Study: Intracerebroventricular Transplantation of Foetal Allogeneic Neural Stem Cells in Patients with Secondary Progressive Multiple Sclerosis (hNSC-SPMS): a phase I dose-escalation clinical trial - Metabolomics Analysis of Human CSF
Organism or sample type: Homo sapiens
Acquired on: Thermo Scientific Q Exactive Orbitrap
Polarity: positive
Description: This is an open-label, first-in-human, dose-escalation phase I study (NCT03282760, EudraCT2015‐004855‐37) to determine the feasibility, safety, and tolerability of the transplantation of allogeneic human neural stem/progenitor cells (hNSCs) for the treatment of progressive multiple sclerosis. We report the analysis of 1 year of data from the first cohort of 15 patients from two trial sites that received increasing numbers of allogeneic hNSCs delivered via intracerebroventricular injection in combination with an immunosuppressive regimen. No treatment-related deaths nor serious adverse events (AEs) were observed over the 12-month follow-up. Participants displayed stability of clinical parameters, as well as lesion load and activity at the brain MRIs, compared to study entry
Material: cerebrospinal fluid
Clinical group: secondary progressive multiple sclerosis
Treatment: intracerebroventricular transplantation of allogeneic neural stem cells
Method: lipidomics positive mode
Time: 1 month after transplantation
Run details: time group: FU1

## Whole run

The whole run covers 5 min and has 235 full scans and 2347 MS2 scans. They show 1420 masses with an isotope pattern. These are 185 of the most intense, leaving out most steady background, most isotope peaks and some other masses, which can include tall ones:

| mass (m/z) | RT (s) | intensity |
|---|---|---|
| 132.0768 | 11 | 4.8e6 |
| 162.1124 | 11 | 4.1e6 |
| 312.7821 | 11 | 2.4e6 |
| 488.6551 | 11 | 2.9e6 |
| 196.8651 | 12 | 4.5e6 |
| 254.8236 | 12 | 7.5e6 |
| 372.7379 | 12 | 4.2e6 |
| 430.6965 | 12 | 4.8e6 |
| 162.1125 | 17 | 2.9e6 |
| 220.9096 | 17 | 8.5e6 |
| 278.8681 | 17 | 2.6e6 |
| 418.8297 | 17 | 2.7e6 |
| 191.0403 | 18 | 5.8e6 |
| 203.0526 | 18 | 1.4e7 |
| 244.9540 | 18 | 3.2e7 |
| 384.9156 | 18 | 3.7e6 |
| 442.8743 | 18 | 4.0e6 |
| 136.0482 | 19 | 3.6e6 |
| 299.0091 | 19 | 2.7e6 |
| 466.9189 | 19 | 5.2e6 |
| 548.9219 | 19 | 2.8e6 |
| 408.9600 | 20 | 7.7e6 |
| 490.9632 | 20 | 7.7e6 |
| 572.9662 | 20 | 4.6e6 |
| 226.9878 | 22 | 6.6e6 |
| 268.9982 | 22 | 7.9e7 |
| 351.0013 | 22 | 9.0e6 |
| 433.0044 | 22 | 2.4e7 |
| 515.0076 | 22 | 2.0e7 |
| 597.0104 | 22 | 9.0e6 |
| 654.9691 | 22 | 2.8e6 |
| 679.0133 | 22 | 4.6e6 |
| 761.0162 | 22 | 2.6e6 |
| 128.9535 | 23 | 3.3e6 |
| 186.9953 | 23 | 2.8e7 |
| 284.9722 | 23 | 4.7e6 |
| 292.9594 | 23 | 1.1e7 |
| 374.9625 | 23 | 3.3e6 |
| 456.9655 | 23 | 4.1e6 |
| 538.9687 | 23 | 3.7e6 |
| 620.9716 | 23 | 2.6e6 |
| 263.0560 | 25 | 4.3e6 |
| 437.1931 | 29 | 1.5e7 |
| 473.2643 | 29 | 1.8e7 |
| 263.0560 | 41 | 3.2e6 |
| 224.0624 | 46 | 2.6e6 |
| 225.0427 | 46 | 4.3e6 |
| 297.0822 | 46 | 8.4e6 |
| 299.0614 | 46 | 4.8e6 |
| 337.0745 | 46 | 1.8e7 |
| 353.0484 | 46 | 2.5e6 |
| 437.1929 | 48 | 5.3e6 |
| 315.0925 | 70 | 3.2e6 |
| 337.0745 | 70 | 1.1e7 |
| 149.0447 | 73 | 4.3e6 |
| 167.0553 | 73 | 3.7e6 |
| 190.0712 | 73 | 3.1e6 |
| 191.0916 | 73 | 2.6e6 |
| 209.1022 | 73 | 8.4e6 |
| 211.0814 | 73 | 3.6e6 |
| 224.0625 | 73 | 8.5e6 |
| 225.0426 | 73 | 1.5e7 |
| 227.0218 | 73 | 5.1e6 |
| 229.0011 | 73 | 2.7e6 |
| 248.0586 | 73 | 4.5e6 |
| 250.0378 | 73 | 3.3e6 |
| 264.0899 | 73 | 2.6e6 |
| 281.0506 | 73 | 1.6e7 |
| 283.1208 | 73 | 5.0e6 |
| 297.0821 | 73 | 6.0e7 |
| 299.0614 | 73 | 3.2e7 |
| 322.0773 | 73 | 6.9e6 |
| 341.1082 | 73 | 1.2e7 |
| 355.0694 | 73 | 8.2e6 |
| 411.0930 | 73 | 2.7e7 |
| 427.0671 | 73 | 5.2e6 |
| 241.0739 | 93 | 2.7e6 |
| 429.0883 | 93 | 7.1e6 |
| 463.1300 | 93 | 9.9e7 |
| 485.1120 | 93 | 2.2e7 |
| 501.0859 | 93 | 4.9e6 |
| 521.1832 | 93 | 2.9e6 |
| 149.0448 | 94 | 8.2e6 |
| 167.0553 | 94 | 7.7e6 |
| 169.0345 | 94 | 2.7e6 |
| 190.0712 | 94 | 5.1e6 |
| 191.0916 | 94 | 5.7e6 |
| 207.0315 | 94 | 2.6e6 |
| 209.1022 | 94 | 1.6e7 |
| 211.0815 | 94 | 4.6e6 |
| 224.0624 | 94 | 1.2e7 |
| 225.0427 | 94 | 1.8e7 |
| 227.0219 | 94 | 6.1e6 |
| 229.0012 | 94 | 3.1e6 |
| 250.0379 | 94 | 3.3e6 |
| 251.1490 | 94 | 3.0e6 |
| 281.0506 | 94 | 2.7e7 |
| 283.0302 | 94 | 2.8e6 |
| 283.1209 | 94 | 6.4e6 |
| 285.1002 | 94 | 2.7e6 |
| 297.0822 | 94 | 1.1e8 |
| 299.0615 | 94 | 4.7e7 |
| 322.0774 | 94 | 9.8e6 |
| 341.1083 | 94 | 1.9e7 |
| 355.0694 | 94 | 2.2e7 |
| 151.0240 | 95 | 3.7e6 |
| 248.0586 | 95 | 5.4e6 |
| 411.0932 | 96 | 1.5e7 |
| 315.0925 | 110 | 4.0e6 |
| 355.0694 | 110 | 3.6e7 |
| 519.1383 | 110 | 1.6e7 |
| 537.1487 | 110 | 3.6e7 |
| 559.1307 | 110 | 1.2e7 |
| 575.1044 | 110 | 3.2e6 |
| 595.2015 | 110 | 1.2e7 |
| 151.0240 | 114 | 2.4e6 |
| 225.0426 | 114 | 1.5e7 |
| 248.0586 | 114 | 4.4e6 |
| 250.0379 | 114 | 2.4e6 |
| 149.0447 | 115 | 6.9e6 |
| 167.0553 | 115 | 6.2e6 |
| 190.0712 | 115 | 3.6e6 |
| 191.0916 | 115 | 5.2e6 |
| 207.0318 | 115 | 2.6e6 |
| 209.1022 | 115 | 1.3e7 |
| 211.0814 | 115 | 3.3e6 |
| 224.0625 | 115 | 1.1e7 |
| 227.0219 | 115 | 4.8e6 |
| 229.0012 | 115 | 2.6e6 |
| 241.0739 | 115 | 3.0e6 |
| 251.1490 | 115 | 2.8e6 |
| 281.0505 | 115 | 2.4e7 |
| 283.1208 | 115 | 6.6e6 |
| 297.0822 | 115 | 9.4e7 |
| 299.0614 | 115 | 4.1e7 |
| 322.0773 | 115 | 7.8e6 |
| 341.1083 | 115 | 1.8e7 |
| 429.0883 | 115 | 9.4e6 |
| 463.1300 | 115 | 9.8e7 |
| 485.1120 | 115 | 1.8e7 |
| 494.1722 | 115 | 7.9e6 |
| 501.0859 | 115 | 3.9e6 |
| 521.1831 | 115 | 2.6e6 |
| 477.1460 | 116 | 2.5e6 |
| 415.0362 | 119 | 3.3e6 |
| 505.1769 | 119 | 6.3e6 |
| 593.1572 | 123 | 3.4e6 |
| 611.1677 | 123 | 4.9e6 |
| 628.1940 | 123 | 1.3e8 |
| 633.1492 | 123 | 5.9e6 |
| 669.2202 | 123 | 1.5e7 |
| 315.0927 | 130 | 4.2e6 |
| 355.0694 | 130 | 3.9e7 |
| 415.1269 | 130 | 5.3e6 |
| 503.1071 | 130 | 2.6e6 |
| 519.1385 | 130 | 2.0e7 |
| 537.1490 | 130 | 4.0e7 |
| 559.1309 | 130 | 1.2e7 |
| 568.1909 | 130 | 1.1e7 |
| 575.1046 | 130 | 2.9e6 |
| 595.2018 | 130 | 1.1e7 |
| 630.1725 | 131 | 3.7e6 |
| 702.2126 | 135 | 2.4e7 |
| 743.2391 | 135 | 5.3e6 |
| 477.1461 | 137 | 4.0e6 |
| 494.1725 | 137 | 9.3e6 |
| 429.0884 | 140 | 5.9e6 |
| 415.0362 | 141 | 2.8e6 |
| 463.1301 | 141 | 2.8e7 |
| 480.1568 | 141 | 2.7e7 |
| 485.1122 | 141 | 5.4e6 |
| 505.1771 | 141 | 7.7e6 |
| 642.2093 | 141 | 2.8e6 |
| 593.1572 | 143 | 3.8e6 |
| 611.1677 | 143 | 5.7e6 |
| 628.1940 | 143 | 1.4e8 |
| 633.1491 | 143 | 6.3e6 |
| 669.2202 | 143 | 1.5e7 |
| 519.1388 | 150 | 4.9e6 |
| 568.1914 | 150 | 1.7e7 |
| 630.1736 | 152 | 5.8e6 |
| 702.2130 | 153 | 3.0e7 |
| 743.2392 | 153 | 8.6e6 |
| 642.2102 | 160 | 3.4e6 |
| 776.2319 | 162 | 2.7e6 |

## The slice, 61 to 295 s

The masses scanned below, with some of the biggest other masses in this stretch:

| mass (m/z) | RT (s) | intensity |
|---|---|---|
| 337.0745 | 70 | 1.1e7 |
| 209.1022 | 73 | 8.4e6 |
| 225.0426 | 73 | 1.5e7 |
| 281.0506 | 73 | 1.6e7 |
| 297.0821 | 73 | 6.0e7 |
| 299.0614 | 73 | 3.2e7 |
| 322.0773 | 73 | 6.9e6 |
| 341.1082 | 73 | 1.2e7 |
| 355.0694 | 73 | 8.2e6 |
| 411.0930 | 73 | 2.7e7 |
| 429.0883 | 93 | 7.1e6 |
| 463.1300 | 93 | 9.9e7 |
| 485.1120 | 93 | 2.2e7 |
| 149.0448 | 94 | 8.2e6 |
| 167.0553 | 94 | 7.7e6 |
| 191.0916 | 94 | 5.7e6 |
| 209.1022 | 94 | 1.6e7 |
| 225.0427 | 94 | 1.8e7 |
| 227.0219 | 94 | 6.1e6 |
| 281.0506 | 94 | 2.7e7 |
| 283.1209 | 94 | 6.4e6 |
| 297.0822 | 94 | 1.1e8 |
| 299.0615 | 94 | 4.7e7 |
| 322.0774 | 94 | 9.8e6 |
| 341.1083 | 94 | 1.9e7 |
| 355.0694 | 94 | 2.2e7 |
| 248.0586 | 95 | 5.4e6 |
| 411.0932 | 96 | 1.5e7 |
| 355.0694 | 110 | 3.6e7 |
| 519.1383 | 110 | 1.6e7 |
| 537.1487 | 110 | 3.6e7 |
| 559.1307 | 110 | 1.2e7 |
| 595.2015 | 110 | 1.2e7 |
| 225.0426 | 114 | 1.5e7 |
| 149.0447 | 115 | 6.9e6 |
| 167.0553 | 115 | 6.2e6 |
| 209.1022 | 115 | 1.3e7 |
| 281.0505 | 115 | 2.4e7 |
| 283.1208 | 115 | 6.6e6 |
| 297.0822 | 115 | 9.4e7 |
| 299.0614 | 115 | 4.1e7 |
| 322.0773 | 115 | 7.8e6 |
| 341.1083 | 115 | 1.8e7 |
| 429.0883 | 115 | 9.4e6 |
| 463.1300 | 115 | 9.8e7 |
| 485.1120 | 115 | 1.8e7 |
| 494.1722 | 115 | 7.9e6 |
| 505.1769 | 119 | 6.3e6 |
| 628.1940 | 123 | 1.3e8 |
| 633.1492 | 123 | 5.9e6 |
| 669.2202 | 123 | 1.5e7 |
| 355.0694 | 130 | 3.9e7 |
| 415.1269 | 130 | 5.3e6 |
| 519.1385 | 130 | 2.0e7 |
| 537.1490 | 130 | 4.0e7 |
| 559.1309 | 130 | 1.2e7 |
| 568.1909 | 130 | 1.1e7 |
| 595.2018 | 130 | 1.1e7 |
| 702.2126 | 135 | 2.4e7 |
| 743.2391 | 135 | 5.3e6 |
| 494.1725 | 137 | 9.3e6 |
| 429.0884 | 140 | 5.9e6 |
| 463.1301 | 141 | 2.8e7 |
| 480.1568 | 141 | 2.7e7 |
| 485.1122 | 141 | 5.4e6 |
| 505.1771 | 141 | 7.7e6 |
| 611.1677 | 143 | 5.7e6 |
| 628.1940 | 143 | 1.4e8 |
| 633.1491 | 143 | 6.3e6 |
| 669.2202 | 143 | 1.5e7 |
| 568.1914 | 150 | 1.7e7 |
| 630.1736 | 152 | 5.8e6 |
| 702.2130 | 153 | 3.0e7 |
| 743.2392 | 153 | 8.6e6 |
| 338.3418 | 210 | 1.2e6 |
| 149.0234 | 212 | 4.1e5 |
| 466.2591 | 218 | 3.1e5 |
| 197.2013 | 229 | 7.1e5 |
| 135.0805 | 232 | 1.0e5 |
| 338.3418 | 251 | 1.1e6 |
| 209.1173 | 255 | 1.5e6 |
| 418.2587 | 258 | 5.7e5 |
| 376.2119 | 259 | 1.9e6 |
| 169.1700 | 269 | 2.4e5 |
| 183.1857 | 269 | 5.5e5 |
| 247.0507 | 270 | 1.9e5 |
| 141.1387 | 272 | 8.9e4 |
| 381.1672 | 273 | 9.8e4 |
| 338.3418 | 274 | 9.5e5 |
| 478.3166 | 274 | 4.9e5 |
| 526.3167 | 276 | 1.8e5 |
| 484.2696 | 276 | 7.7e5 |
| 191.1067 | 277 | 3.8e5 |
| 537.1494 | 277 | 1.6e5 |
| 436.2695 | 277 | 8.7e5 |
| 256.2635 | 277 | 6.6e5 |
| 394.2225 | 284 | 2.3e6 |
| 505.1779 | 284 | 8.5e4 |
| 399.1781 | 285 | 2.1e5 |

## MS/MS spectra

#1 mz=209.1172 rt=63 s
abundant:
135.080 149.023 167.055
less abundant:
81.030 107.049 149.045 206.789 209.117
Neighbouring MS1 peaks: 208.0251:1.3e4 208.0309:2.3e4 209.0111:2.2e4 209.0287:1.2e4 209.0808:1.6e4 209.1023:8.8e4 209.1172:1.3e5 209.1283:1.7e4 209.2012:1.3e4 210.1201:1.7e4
Composition C12H17O3+; not identified further. May be an in-source fragment. Some main peaks are unassigned, so the spectrum may be mixed. The spectrum may be mixed.

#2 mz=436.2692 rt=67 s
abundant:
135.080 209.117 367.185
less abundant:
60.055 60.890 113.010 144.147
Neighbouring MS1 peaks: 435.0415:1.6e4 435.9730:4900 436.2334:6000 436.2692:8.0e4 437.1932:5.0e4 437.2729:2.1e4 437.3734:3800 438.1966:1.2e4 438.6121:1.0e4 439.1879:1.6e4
Tentative composition C24H38NO6+. A better scan would help confirm this. Estimated probability 0.83.
Fragment ions: m/z 209.117 C12H17O3+ | m/z 135.080 C9H11O+

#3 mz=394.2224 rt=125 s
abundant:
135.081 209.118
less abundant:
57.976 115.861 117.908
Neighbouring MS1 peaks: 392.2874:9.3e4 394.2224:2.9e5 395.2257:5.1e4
C21H28O6, seen as [M+NH4]+; assigned to Bisphenol A bis(2,3-dihydroxypropyl) ether, CC(C)(c1ccc(OCC(O)CO)cc1)c1ccc(OCC(O)CO)cc1. Estimated probability 0.90.
Fragment ions: m/z 209.118 C12H17O3+ (piece *C(C)(C)c1ccc(OCC(O)CO)cc1) | m/z 135.081 C9H11O+
Structure candidates for C21H28O6 [M+NH4]+, most likely first: Bisphenol A bis(2,3-dihydroxypropyl) ether, CC(C)(c1ccc(OCC(O)CO)cc1)c1ccc(OCC(O)CO)cc1, p=0.90 | not listed, p=0.10

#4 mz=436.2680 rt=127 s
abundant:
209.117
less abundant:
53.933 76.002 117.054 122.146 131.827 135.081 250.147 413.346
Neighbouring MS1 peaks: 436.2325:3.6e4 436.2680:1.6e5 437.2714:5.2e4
Tentative composition C24H38NO6+. A better scan would help confirm this. Estimated probability 0.81.
Fragment ions: m/z 209.117 C12H17O3+ | m/z 135.081 C9H11O+ | m/z 117.054 C5H9O3+

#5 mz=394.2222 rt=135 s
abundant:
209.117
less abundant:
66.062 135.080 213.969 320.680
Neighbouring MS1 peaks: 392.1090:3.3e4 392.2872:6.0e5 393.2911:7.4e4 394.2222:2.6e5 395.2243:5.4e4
C21H28O6, seen as [M+NH4]+; assigned to Bisphenol A bis(2,3-dihydroxypropyl) ether, CC(C)(c1ccc(OCC(O)CO)cc1)c1ccc(OCC(O)CO)cc1. Estimated probability 0.90. Class: Benzene and substituted derivatives.
Fragment ions: m/z 209.117 C12H17O3+ (piece *C(C)(C)c1ccc(OCC(O)CO)cc1) | m/z 135.080 C9H11O+
Structure candidates for C21H28O6 [M+NH4]+, most likely first: Bisphenol A bis(2,3-dihydroxypropyl) ether, CC(C)(c1ccc(OCC(O)CO)cc1)c1ccc(OCC(O)CO)cc1, p=0.90 | not listed, p=0.10

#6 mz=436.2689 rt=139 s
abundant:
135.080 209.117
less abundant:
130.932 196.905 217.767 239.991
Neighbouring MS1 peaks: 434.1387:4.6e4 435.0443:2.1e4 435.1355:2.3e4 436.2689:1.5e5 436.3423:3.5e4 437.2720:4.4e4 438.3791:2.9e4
Likely CC(C)OCC(O)COc1ccc(C(C)(C)c2ccc(OCC(O)CO)cc2)cc1 (C24H34O6, [M+NH4]+). A better scan would help confirm this. Estimated probability 0.73.
Fragment ions: m/z 209.117 C12H17O3+ | m/z 135.080 C9H11O+
Structure candidates for C24H34O6 [M+NH4]+, most likely first: CC(C)OCC(O)COc1ccc(C(C)(C)c2ccc(OCC(O)CO)cc2)cc1, p=0.73 | not listed, p=0.27

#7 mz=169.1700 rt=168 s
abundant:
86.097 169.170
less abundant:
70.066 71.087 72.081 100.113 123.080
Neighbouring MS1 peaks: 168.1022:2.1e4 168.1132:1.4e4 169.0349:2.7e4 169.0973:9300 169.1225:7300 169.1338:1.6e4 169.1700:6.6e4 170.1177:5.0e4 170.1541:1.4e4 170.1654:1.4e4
Composition C10H21N2+; not identified further. Estimated probability 0.99.
Fragment ions: m/z 169.170 precursor | m/z 100.113 C6H14N+ | m/z 86.097 C5H12N+ | m/z 72.081 C4H10N+ | m/z 71.087 C5H11+ | m/z 70.066 C4H8N+

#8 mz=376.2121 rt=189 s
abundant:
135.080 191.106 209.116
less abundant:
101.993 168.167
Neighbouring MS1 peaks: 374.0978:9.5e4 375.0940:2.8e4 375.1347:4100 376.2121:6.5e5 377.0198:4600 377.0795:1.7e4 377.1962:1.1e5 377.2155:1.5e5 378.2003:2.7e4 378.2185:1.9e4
Likely Bisphenol A (2,3-dihydroxypropyl) glycidyl ether, CC(C)(c1ccc(OCC(O)CO)cc1)c1ccc(OCC2CO2)cc1 (C21H26O5, [M+NH4]+). Estimated probability 0.88.
Fragment ions: m/z 191.106 C12H15O2+ (piece *C(C)(C)c1ccc(OCC2CO2)cc1) | m/z 135.080 C9H11O+
Structure candidates for C21H26O5 [M+NH4]+, most likely first: Bisphenol A (2,3-dihydroxypropyl) glycidyl ether, CC(C)(c1ccc(OCC(O)CO)cc1)c1ccc(OCC2CO2)cc1, p=0.88 | not listed, p=0.12

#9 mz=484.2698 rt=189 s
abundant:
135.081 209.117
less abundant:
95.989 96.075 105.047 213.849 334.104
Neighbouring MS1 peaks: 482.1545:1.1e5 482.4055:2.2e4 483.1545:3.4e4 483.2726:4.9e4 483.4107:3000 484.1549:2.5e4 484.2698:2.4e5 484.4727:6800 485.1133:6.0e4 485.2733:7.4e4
Tentative composition C28H38NO6+. Another ion of the same compound would help confirm this. Estimated probability 0.83.
Fragment ions: m/z 209.117 C12H17O3+ | m/z 135.081 C9H11O+

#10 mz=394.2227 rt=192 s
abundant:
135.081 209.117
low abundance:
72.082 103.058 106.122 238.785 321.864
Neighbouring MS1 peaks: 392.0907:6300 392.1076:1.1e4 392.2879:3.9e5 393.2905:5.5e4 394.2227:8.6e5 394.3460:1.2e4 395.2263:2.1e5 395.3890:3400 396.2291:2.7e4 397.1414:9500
Likely Bisphenol A bis(2,3-dihydroxypropyl) ether, CC(C)(c1ccc(OCC(O)CO)cc1)c1ccc(OCC(O)CO)cc1 (C21H28O6, [M+NH4]+). Estimated probability 0.84. Class: Benzene and substituted derivatives.
Fragment ions: m/z 209.117 C12H17O3+ (piece *C(C)(C)c1ccc(OCC(O)CO)cc1) | m/z 135.081 C9H11O+
Structure candidates for C21H28O6 [M+NH4]+, most likely first: Bisphenol A bis(2,3-dihydroxypropyl) ether, CC(C)(c1ccc(OCC(O)CO)cc1)c1ccc(OCC(O)CO)cc1, p=0.84 | not listed, p=0.16

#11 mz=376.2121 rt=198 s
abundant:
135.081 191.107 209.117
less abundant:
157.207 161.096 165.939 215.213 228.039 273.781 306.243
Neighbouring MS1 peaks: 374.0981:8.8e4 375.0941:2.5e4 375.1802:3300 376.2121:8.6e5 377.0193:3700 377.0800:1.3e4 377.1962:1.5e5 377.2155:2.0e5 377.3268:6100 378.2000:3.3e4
Likely Bisphenol A (2,3-dihydroxypropyl) glycidyl ether, CC(C)(c1ccc(OCC(O)CO)cc1)c1ccc(OCC2CO2)cc1 (C21H26O5, [M+NH4]+). Estimated probability 0.87.
Fragment ions: m/z 209.117 C12H17O3+ (piece *C(C)(C)c1ccc(OCC(O)CO)cc1) | m/z 191.107 C12H15O2+ (piece *C(C)(C)c1ccc(OCC2CO2)cc1) | m/z 161.096 C11H13O+ | m/z 135.081 C9H11O+
Structure candidates for C21H26O5 [M+NH4]+, most likely first: Bisphenol A (2,3-dihydroxypropyl) glycidyl ether, CC(C)(c1ccc(OCC(O)CO)cc1)c1ccc(OCC2CO2)cc1, p=0.87 | not listed, p=0.13

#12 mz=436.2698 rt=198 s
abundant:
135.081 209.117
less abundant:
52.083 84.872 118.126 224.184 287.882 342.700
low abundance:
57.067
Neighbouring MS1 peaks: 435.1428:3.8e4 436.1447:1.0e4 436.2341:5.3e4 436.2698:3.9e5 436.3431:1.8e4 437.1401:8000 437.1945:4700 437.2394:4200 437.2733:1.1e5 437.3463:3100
C24H38NO6+; most likely C24H34O6 as [M+NH4]+. No structure assigned. Estimated probability 0.83.
Fragment ions: m/z 209.117 C12H17O3+ | m/z 135.081 C9H11O+
Structure candidates for C24H34O6 [M+NH4]+, most likely first: CC(C)OCC(O)COc1ccc(C(C)(C)c2ccc(OCC(O)CO)cc2)cc1, p=0.21 | not listed, p=0.79

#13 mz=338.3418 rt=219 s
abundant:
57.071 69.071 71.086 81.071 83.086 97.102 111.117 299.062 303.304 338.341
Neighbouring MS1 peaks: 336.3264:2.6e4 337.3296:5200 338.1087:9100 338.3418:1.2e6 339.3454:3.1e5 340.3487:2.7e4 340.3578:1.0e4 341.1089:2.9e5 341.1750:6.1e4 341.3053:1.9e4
[M+H]+ of FA 22:1 amide, C22H43NO. Estimated probability 0.92.
Fragment ions: m/z 338.341 precursor | m/z 111.117 C8H15+ | m/z 97.102 C7H13+ | m/z 83.086 C6H11+ | m/z 81.071 C6H9+ | m/z 71.086 C5H11+ | m/z 69.071 C5H9+ | m/z 57.071 C4H9+

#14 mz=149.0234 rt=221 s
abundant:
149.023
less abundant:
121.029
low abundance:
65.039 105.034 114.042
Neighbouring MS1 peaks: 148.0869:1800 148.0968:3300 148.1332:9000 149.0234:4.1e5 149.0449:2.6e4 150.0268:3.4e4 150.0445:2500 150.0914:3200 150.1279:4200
Composition C8H5O3+; not identified further. Estimated probability 0.99.
Fragment ions: m/z 149.023 precursor | m/z 121.029 C7H5O2+ | m/z 105.034 C7H5O+ | m/z 65.039 C5H5+

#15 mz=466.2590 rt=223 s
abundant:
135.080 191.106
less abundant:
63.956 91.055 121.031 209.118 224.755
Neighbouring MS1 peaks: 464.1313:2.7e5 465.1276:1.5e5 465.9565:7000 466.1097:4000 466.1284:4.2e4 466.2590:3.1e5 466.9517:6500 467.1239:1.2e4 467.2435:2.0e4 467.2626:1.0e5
C28H36NO5+; most likely C28H32O5 as [M+NH4]+. No structure assigned. Estimated probability 0.92.
Fragment ions: m/z 209.118 C12H17O3+ | m/z 191.106 C12H15O2+ | m/z 135.080 C9H11O+ | m/z 91.055 C7H7+
Structure candidates for C28H32O5 [M+NH4]+, most likely first: CC(C)(c1ccc(OCC(O)COCc2ccccc2)cc1)c1ccc(OCC2CO2)cc1 (in silico), p=0.19 | not listed, p=0.81

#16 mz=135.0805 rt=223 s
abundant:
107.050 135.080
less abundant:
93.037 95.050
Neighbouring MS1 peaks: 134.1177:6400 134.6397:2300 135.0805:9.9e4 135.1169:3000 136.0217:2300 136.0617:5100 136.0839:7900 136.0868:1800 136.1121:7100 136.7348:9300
Composition C9H11O+; not identified further. May be an in-source fragment. Estimated probability 1.00.
Fragment ions: m/z 135.080 precursor | m/z 107.050 C7H7O+ | m/z 95.050 C6H7O+

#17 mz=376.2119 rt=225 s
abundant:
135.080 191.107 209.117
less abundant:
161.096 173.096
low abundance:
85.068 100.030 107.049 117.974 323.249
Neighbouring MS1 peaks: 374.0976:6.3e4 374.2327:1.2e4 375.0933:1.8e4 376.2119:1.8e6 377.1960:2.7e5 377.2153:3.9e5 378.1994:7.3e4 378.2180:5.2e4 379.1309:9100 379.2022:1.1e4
Putatively Bisphenol A (2,3-dihydroxypropyl) glycidyl ether (C21H26O5, [M+NH4]+): CC(C)(c1ccc(OCC(O)CO)cc1)c1ccc(OCC2CO2)cc1.
Fragment ions: m/z 209.117 C12H17O3+ (piece *C(C)(C)c1ccc(OCC(O)CO)cc1) | m/z 191.107 C12H15O2+ (piece *C(C)(C)c1ccc(OCC2CO2)cc1) | m/z 173.096 C12H13O+ | m/z 161.096 C11H13O+ | m/z 135.080 C9H11O+

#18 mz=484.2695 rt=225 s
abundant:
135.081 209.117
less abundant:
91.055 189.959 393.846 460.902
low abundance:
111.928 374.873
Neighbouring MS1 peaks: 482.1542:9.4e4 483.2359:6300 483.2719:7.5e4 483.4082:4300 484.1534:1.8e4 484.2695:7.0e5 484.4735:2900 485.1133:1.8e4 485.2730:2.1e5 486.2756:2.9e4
C28H38NO6+; most likely C28H34O6 as [M+NH4]+. No structure assigned. Estimated probability 0.98. Class: Benzene and substituted derivatives.
Fragment ions: m/z 209.117 C12H17O3+ | m/z 135.081 C9H11O+ | m/z 91.055 C7H7+
Structure candidates for C28H34O6 [M+NH4]+, most likely first: CC(C)(c1ccc(OCC(O)CO)cc1)c1ccc(OCC(O)COCc2ccccc2)cc1 (in silico), p=0.22 | not listed, p=0.78

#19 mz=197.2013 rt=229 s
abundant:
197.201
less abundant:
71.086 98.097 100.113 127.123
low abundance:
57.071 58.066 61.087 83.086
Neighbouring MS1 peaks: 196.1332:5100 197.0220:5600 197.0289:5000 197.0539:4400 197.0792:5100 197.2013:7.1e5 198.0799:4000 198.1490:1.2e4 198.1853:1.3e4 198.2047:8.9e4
Composition C12H25N2+; not identified further. Estimated probability 0.99.
Fragment ions: m/z 197.201 precursor | m/z 127.123 C7H15N2+ | m/z 100.113 C6H14N+ | m/z 98.097 C6H12N+ | m/z 83.086 C6H11+ | m/z 71.086 C5H11+ | m/z 58.066 C3H8N+ | m/z 57.071 C4H9+

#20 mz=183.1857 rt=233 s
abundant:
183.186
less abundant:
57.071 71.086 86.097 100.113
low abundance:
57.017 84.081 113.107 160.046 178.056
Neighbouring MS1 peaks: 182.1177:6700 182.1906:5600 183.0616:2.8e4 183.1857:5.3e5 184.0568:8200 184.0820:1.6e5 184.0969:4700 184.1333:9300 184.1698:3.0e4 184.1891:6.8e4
Composition C11H23N2+; not identified further. Estimated probability 0.99.
Fragment ions: m/z 183.186 precursor | m/z 113.107 C6H13N2+ | m/z 100.113 C6H14N+ | m/z 86.097 C5H12N+ | m/z 84.081 C5H10N+ | m/z 71.086 C5H11+ | m/z 57.071 C4H9+

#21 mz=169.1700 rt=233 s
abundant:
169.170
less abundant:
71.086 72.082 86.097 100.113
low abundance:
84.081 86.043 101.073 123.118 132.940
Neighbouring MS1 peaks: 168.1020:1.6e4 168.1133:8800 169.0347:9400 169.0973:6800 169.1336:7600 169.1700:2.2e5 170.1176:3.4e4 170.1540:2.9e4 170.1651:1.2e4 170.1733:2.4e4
Composition C10H21N2+; not identified further. Estimated probability 0.99.
Fragment ions: m/z 169.170 precursor | m/z 123.118 C9H15+ | m/z 100.113 C6H14N+ | m/z 86.097 C5H12N+ | m/z 84.081 C5H10N+ | m/z 72.082 C4H10N+ | m/z 71.086 C5H11+

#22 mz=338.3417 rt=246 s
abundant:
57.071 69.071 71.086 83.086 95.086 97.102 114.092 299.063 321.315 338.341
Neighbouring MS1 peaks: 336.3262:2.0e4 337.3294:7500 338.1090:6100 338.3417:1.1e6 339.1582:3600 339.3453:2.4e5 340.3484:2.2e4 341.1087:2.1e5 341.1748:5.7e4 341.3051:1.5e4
[M+H]+ of FA 22:1 amide, C22H43NO. Estimated probability 0.91.
Fragment ions: m/z 338.341 precursor | m/z 321.315 C22H41O+ | m/z 114.092 C6H12NO+ | m/z 97.102 C7H13+ | m/z 95.086 C7H11+ | m/z 83.086 C6H11+ | m/z 71.086 C5H11+ | m/z 69.071 C5H9+ | m/z 57.071 C4H9+

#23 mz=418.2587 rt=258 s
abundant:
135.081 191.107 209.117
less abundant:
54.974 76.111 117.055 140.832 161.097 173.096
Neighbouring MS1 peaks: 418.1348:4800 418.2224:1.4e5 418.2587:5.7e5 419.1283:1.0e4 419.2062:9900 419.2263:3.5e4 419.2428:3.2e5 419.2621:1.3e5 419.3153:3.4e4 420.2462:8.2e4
Composition C24H36NO5+; not identified further. Estimated probability 1.00. Class: Benzene and substituted derivatives.
Fragment ions: m/z 209.117 C12H17O3+ | m/z 191.107 C12H15O2+ | m/z 173.096 C12H13O+ | m/z 161.097 C11H13O+ | m/z 135.081 C9H11O+ | m/z 117.055 C5H9O3+

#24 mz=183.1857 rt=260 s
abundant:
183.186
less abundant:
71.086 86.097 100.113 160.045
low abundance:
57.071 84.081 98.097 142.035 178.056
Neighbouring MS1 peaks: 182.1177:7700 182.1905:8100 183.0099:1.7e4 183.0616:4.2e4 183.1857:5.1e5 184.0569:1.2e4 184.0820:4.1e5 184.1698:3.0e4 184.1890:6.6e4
Composition C11H23N2+; not identified further. Estimated probability 0.99.
Fragment ions: m/z 183.186 precursor | m/z 100.113 C6H14N+ | m/z 98.097 C6H12N+ | m/z 86.097 C5H12N+ | m/z 84.081 C5H10N+ | m/z 71.086 C5H11+ | m/z 57.071 C4H9+

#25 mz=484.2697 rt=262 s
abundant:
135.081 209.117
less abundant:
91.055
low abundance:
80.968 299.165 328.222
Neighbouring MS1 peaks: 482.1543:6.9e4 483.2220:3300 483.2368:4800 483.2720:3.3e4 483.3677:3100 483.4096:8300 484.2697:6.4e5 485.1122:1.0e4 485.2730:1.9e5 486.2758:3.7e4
C28H38NO6+; most likely C28H34O6 as [M+NH4]+. No structure assigned. Estimated probability 0.99.
Fragment ions: m/z 299.165 C19H23O3+ | m/z 209.117 C12H17O3+ | m/z 135.081 C9H11O+ | m/z 91.055 C7H7+
Structure candidates for C28H34O6 [M+NH4]+, most likely first: CC(C)(c1ccc(OCC(O)CO)cc1)c1ccc(OCC(O)COCc2ccccc2)cc1 (in silico), p=0.22 | not listed, p=0.78

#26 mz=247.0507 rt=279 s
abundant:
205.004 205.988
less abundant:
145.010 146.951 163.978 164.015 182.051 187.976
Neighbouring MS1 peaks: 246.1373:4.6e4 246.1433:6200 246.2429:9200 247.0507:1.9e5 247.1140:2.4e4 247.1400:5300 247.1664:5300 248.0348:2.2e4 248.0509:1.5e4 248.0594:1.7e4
Likely inorganic or metal-containing ion. Estimated probability 0.80.

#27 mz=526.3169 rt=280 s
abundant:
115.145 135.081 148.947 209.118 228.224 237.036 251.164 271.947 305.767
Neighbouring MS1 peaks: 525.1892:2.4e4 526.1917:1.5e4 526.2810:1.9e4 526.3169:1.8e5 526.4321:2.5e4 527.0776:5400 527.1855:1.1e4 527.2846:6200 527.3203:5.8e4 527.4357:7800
C31H44NO6+; most likely C31H40O6 as [M+NH4]+. No structure assigned. A better scan would help confirm this. Estimated probability 0.87.
Fragment ions: m/z 251.164 C15H23O3+ | m/z 209.118 C12H17O3+ | m/z 135.081 C9H11O+
Structure candidates for C31H40O6 [M+NH4]+, most likely first: CC(C)OCC(O)COc1ccc(C(C)(C)c2ccc(OCC(O)COCc3ccccc3)cc2)cc1 (in silico), p=0.17 | not listed, p=0.83

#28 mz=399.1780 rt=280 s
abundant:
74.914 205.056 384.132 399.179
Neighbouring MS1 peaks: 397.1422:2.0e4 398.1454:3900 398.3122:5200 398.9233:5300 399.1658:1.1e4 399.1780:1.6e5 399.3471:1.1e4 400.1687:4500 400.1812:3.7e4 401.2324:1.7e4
Tentative composition C21H28NaO6+. A better scan would help confirm this. Some main peaks are unassigned, so the spectrum may be mixed.

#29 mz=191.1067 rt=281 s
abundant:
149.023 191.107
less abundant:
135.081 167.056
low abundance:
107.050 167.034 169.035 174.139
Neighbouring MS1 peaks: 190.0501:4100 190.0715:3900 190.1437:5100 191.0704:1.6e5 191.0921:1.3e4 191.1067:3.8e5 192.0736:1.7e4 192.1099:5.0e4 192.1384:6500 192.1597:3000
Composition C12H15O2+; not identified further. Another ion of the same compound would help confirm this. Some main peaks are unassigned, so the spectrum may be mixed.

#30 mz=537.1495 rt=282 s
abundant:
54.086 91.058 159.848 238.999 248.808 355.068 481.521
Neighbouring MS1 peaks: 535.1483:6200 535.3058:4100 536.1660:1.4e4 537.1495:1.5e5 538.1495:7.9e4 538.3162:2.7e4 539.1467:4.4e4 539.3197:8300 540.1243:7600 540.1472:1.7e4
Likely siloxane background ion. A better scan would help confirm this. Estimated probability 0.93.

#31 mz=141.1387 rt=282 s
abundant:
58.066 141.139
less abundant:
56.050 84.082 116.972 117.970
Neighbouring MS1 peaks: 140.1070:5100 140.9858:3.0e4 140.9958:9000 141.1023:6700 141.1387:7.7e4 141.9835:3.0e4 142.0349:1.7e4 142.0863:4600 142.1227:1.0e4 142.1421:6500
Composition C8H17N2+; not identified further. A better scan would help confirm this. Estimated probability 0.98.
Fragment ions: m/z 141.139 precursor | m/z 84.082 C5H10N+ | m/z 58.066 C3H8N+ | m/z 56.050 C3H6N+

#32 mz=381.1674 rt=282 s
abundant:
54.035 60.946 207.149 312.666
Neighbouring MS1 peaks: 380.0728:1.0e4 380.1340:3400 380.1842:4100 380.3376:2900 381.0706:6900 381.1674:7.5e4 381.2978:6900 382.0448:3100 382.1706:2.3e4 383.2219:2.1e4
Composition C21H26NaO5+; not identified further. Another ion of the same compound would help confirm this. Some main peaks are unassigned, so the spectrum may be mixed.

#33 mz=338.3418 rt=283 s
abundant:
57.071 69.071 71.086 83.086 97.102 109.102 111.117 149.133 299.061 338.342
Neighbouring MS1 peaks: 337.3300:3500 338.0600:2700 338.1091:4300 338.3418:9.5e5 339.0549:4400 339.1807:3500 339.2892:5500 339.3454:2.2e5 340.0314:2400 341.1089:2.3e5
Composition C22H44NO+; not identified further. Estimated probability 1.00.
Fragment ions: m/z 338.342 precursor | m/z 149.133 C11H17+ | m/z 111.117 C8H15+ | m/z 109.102 C8H13+ | m/z 97.102 C7H13+ | m/z 83.086 C6H11+ | m/z 71.086 C5H11+ | m/z 69.071 C5H9+ | m/z 57.071 C4H9+

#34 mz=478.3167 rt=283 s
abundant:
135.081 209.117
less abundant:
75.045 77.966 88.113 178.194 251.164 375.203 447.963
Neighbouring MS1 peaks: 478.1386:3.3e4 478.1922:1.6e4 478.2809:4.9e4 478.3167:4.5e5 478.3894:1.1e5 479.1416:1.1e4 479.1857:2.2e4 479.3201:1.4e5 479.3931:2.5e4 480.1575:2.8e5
Tentative composition C27H44NO6+. Estimated probability 0.81.
Fragment ions: m/z 251.164 C15H23O3+ | m/z 209.117 C12H17O3+ | m/z 135.081 C9H11O+ | m/z 75.045 C3H7O2+

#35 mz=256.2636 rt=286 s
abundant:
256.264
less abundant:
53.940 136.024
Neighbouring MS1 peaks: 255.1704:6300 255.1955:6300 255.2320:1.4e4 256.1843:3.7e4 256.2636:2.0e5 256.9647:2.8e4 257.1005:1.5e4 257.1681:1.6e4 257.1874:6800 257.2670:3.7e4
Tentative composition C16H34NO+. A better scan would help confirm this.

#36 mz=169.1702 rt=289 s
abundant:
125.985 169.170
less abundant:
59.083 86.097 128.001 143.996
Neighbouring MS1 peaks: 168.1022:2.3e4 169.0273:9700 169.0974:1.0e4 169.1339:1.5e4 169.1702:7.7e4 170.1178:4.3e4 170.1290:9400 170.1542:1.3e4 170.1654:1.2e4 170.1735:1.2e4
Tentative composition C10H21N2+.

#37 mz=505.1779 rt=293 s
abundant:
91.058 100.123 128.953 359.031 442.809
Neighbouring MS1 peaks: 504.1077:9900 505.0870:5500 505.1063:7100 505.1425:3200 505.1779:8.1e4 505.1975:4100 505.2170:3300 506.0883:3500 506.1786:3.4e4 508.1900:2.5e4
Likely siloxane background ion. A better scan would help confirm this. Estimated probability 0.93.

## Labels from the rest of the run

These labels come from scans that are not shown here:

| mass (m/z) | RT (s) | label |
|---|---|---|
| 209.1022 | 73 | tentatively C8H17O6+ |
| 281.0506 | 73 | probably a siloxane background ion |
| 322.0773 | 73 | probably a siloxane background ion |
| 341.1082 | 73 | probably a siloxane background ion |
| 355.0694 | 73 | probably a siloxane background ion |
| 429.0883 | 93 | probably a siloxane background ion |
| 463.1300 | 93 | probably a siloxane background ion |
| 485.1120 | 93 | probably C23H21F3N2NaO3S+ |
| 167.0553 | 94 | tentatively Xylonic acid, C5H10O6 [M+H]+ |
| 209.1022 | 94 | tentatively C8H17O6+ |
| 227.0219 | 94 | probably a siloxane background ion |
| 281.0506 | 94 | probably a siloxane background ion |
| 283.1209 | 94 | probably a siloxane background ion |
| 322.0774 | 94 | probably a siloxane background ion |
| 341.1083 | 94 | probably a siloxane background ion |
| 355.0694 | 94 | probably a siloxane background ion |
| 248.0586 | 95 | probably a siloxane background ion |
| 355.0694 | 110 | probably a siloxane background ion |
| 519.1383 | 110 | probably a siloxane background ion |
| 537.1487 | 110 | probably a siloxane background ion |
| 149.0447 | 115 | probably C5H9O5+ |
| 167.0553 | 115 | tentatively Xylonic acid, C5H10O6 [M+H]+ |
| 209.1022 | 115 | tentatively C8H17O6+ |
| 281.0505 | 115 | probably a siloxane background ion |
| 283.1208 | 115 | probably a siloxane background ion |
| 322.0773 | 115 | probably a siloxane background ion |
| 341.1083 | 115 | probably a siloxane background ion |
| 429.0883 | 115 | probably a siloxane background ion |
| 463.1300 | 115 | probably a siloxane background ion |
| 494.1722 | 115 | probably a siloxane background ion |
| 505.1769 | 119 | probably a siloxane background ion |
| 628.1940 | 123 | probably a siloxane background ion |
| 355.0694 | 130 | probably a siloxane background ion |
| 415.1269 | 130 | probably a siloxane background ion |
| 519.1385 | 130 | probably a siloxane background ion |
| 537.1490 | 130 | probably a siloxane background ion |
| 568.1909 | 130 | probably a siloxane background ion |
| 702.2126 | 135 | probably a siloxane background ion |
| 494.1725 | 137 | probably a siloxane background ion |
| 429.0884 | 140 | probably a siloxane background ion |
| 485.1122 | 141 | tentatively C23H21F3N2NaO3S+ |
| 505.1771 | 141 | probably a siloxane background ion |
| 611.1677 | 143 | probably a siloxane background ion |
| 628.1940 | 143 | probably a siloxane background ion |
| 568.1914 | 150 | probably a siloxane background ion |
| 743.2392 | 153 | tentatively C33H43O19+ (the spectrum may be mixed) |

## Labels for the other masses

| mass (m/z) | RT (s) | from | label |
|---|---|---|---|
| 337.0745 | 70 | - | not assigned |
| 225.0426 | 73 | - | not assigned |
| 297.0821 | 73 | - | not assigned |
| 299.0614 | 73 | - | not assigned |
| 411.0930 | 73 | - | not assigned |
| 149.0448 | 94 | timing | probably [M+H-H2O]+ of the molecule that gives 167.0553 (tentatively Xylonic acid) |
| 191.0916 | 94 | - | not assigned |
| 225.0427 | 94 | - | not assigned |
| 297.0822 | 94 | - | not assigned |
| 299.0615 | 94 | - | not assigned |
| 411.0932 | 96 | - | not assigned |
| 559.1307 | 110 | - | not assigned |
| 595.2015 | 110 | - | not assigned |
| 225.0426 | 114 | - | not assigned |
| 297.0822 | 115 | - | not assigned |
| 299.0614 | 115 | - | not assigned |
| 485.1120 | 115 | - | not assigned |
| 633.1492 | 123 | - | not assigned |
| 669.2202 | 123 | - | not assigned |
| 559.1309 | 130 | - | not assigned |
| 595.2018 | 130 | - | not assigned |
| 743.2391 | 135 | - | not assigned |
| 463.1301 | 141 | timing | probably [M+H]+ of the molecule that gives 485.1122 (tentatively C23H21F3N2O3S) |
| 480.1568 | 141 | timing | probably [M+NH4]+ of the molecule that gives 485.1122 (tentatively C23H21F3N2O3S) |
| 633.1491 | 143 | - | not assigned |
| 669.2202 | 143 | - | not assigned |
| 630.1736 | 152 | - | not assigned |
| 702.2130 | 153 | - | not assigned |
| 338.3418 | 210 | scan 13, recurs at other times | FA 22:1 amide, C22H43NO [M+H]+, usually a lab contaminant (perhaps background, or a peak's tail) |
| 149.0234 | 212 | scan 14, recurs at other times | C8H5O3+ (perhaps background, or a peak's tail) |
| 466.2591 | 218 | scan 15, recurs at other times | probably C28H32O5 [M+NH4]+ (perhaps background, or a peak's tail) |
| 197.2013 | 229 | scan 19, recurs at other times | C12H25N2+ (perhaps background, or a peak's tail) |
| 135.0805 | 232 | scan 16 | C9H11O+ |
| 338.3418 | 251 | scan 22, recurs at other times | FA 22:1 amide, C22H43NO [M+H]+, usually a lab contaminant (perhaps background, or a peak's tail) |
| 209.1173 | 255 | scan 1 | probably C12H17O3+ (the spectrum may be mixed) |
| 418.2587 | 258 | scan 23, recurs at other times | C24H36NO5+ (perhaps background, or a peak's tail) |
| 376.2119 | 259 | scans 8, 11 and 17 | likely Bisphenol A (2,3-dihydroxypropyl) glycidyl ether, C21H26O5 [M+NH4]+, usually a lab contaminant |
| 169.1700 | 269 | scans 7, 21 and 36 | C10H21N2+ |
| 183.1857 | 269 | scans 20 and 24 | C11H23N2+ |
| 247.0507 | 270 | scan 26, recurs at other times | probably an inorganic or metal-containing ion (perhaps background, or a peak's tail) |
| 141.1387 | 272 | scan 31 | probably C8H17N2+ |
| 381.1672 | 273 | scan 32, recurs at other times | probably C21H26NaO5+ (the spectrum may be mixed) (perhaps background, or a peak's tail) |
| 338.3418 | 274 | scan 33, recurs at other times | C22H44NO+ (perhaps background, or a peak's tail) |
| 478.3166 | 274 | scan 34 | tentatively C27H44NO6+ |
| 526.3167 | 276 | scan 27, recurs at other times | probably C31H40O6 [M+NH4]+ (perhaps background, or a peak's tail) |
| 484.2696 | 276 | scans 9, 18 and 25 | probably C28H34O6 [M+NH4]+ |
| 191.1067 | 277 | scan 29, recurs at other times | probably C12H15O2+ (the spectrum may be mixed) (perhaps background, or a peak's tail) |
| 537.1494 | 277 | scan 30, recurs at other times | probably a siloxane background ion (perhaps background, or a peak's tail) |
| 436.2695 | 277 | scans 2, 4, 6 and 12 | likely CC(C)OCC(O)COc1ccc(C(C)(C)c2ccc(OCC(O)CO)cc2)cc1, C24H34O6 [M+NH4]+, usually a lab contaminant |
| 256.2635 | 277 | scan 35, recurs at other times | tentatively C16H34NO+ (perhaps background, or a peak's tail) |
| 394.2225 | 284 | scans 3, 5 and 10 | Bisphenol A bis(2,3-dihydroxypropyl) ether, C21H28O6 [M+NH4]+, usually a lab contaminant |
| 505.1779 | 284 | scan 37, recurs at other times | probably a siloxane background ion (perhaps background, or a peak's tail) |
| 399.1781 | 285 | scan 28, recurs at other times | tentatively C21H28NaO6+ (the spectrum may be mixed) (perhaps background, or a peak's tail) |

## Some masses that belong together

- At 94 s, 2 masses probably come from one molecule, tentatively Xylonic acid (C5H10O6): 167.0553 [M+H]+ and 149.0448 [M+H-H2O]+.
- At 141 s, 3 masses probably come from one molecule, C23H21F3N2O3S: 485.1122 [M+Na]+, 463.1301 [M+H]+ and 480.1568 [M+NH4]+.